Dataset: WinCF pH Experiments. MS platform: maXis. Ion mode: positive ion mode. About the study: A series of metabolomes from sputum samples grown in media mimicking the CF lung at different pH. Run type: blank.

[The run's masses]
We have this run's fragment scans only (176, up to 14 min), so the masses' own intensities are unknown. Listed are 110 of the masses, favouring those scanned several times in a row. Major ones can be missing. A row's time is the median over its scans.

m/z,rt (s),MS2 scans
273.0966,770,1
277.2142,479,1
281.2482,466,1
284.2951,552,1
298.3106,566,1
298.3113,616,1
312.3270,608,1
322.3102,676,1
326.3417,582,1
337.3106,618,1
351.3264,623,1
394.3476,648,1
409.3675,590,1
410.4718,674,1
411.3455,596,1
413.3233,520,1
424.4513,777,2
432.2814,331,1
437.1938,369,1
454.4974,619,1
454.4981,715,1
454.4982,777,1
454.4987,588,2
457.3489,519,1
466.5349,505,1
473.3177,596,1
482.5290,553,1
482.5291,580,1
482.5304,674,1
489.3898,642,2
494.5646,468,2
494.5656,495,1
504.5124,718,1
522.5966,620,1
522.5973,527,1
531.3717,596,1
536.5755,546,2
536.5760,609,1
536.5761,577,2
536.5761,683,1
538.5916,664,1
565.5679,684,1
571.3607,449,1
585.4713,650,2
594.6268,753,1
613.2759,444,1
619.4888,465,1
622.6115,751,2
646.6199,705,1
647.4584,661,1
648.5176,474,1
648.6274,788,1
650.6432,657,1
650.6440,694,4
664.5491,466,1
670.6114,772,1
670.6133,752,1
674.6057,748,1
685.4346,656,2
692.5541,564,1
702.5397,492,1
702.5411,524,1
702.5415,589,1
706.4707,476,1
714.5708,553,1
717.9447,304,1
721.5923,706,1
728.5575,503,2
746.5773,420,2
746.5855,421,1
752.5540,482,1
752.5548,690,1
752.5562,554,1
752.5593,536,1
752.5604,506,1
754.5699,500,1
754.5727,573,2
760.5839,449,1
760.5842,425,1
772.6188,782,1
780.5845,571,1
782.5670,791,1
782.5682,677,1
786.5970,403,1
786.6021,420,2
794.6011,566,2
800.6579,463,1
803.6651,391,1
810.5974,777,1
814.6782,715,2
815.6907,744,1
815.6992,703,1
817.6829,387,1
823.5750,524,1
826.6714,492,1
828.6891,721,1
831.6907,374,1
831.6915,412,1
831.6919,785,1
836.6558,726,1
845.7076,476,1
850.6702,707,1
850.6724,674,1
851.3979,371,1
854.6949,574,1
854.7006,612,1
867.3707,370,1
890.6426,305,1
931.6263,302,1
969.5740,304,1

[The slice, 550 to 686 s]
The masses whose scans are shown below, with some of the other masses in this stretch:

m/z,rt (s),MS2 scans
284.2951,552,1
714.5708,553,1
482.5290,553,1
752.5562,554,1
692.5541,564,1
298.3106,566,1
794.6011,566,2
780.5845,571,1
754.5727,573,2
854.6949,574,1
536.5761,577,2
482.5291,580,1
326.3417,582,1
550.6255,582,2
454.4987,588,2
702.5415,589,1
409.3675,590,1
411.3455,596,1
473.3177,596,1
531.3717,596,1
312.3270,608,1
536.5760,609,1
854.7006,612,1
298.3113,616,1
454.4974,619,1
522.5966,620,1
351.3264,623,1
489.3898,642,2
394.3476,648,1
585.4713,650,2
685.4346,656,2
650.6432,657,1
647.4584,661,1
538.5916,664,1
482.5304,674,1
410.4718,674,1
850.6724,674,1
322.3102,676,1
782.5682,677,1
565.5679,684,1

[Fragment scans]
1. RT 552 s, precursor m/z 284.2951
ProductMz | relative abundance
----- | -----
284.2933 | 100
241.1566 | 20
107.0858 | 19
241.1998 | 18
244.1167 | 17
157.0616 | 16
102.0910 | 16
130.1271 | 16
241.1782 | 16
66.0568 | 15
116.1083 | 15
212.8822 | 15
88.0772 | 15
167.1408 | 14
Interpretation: Ion formula probably C18H38NO+. Some main peaks are unassigned, so the spectrum may be mixed.

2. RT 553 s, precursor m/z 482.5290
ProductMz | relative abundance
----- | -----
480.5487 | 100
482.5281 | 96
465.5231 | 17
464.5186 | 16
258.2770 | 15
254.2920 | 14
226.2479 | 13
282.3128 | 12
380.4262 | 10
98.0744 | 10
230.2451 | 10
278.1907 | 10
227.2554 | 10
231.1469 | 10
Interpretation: The ion is C32H68NO+. A better scan would help confirm this.

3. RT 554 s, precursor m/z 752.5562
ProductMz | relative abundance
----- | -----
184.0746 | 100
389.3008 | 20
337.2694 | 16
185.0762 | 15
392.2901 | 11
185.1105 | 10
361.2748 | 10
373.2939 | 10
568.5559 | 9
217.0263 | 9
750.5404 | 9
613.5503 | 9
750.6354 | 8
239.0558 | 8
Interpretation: Ion formula probably C43H79NO7P+. (p = 0.74).
Peak formulas, by exact mass:
  392.2901 = C20H43NO4P+
  361.2748 = C23H37O3+
  217.0263 = C8H10O5P+

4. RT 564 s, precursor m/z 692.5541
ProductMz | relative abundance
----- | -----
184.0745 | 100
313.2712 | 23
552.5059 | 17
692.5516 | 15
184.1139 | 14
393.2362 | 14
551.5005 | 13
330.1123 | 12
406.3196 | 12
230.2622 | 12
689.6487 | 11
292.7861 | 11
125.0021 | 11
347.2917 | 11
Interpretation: Tentatively the lipid LPC 30:0 (C38H78NO7P, [M+H]+). A better scan would help confirm this. (p = 0.55).
Peak formulas, by exact mass:
  692.5516 = precursor
  551.5005 = C35H67O4+
  347.2917 = C23H39O2+
  313.2712 = C19H37O3+

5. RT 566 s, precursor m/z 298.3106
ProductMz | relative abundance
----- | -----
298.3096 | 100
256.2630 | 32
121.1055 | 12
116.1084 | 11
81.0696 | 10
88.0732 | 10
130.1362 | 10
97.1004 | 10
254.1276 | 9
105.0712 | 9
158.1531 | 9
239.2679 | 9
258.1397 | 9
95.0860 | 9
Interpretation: The ion is C19H40NO+.

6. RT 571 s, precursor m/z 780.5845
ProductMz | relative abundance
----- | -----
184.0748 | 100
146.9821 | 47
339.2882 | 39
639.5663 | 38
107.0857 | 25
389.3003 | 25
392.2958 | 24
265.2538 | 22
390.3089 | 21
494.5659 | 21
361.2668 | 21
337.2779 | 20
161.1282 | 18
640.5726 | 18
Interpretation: Precursor loses C2H8NO4P to 639.5663. Fragments with one fitting formula: 107.0857 C8H11+.

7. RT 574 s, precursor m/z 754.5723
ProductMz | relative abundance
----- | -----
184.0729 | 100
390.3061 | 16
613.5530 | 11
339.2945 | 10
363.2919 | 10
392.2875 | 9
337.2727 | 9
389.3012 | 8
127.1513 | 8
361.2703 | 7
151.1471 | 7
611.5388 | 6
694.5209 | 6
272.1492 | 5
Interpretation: Ion formula probably C43H81NO7P+. (p = 0.74).
Peak formulas, by exact mass:
  613.5530 = C41H73O3+ (loss of C2H8NO4P)
  611.5388 = C41H71O3+
  337.2727 = C21H37O3+
  151.1471 = C11H19+

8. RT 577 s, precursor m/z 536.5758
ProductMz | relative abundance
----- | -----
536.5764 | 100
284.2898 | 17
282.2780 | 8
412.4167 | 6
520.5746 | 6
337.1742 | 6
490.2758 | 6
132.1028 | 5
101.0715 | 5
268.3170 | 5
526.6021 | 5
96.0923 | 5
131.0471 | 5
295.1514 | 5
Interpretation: Ion formula probably C36H74NO+. A better scan would help confirm this.

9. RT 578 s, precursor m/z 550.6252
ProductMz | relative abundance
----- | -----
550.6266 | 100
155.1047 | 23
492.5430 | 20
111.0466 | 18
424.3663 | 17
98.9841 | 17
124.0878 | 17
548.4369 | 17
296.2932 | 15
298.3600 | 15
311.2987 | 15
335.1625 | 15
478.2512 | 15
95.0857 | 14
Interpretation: Ion formula probably C38H80N+. A better scan would help confirm this. Some main peaks are unassigned, so the spectrum may be mixed.

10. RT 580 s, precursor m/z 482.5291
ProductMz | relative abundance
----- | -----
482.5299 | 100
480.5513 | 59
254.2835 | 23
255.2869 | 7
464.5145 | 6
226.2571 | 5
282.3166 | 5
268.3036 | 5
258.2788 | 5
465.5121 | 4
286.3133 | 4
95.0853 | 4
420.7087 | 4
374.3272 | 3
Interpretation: The ion is C32H68NO+. A better scan would help confirm this.

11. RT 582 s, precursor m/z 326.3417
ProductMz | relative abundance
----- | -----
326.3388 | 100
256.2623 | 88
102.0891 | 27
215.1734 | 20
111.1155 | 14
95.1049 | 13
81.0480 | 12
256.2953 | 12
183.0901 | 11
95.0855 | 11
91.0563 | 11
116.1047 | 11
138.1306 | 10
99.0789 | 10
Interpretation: Fragments with one fitting formula: 95.0855 C7H11+.

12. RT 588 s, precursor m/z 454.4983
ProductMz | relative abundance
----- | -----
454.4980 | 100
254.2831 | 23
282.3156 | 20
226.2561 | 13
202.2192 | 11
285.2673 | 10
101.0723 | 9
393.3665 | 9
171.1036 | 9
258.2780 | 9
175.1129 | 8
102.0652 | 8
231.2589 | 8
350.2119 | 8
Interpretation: Ion formula probably C30H64NO+.

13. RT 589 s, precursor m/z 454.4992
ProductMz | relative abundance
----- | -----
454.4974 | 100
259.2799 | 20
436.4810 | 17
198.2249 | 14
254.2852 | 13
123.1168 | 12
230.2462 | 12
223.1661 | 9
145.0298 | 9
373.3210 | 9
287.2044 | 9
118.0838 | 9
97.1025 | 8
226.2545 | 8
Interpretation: Ion formula probably C30H64NO+. A better scan would help confirm this.

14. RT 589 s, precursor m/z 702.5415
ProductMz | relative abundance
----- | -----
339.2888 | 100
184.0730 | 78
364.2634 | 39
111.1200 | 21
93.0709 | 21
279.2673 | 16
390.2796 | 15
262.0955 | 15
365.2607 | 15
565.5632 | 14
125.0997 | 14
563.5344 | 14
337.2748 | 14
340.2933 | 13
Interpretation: Ion formula probably C39H77NO7P+. (p = 0.81).
Peak formulas, by exact mass:
  364.2634 = C25H34NO+
  339.2888 = C21H39O3+
  337.2748 = C21H37O3+
  279.2673 = C19H35O+

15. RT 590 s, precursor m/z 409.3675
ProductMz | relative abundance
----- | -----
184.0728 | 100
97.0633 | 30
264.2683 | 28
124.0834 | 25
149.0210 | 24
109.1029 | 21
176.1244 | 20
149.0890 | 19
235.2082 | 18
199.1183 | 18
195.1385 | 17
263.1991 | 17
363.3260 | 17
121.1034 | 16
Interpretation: Precursor loses C2H6O to 363.3260.

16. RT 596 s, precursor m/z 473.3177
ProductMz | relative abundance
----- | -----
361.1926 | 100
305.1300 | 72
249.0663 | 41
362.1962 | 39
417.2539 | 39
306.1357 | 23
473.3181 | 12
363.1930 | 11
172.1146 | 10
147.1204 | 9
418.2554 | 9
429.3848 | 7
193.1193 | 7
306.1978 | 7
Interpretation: Likely formula C29H45O3P ([M+H]+, ion C29H46O3P+). (p = 0.89).
Peak formulas, by exact mass:
  473.3181 = precursor
  417.2539 = C25H38O3P+ (loss of C4H8)
  361.1926 = C21H30O3P+ (loss of C8H16)
  305.1300 = C17H22O3P+ (loss of C12H24)
  249.0663 = C13H14O3P+
Structure candidates for C29H45O3P [M+H]+, most likely first:
  CC(C)(C)c1ccc(OP(C)(=O)Oc2ccc(C(C)(C)C)cc2C(C)(C)C)c(C(C)(C)C)c1, p=25%
  bis(2,4-ditert-butylphenyl) methyl phosphite, COP(Oc1ccc(C(C)(C)C)cc1C(C)(C)C)Oc1ccc(C(C)(C)C)cc1C(C)(C)C, p=14%
  Cc1cc(C(C)(C)C)c(OP(O)Oc2ccc(C(C)(C)C)cc2C(C)(C)C)c(C(C)(C)C)c1, p=11%
  other, p=50%

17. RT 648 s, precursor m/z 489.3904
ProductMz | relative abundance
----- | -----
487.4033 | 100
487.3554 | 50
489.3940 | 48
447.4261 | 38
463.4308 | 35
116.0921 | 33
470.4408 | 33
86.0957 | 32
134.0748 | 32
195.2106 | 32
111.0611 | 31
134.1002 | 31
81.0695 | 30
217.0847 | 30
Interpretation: Fragments with one fitting formula: 86.0957 C5H12N+, 81.0695 C6H9+. Commonly read as 86.0957 (leucine or isoleucine immonium), though other structures fit.

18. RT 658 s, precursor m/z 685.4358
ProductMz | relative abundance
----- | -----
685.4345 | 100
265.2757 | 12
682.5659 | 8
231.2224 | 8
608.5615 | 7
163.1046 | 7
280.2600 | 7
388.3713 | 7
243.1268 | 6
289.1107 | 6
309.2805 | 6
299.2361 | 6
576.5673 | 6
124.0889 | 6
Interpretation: The ion is C42H63NaO4P+. This ion alone may not settle the call.

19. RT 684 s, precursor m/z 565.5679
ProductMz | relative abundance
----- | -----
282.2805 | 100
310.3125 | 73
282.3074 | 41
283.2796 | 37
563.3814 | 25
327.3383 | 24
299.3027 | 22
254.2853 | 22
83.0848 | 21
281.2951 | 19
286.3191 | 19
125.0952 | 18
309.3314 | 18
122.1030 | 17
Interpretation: Ion formula probably C36H73N2O2+.

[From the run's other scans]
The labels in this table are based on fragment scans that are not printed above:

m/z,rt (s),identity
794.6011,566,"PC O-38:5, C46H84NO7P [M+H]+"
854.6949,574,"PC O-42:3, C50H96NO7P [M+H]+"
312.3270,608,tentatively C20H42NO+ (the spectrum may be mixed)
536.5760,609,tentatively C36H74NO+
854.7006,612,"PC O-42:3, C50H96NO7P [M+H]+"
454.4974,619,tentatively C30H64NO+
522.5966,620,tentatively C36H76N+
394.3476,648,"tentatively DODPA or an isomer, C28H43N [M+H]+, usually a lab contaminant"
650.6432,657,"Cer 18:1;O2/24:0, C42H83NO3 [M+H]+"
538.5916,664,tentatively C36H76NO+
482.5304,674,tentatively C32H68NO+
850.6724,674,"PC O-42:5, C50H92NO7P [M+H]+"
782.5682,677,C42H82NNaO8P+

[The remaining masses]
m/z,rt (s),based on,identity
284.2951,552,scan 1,tentatively C18H38NO+ (the spectrum may be mixed)
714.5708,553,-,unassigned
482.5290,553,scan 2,probably C32H68NO+
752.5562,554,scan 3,tentatively C43H79NO7P+
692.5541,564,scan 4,"tentatively LPC 30:0, C38H78NO7P [M+H]+"
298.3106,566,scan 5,probably C19H40NO+
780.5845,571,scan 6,unassigned
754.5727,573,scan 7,tentatively C43H81NO7P+
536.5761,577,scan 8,tentatively C36H74NO+
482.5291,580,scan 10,probably C32H68NO+
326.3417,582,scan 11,unassigned
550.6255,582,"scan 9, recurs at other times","tentatively C38H80N+ (the spectrum may be mixed) (perhaps background, or a peak's tail)"
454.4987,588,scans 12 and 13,tentatively C30H64NO+
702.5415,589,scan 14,tentatively C39H77NO7P+
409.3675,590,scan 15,unassigned
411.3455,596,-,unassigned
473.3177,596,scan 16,probably C29H45O3P [M+H]+
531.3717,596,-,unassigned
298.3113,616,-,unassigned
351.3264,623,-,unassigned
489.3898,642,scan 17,unassigned
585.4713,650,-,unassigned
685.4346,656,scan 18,probably C42H63NaO4P+
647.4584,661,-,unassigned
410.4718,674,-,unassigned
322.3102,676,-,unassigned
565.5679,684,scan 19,tentatively C36H73N2O2+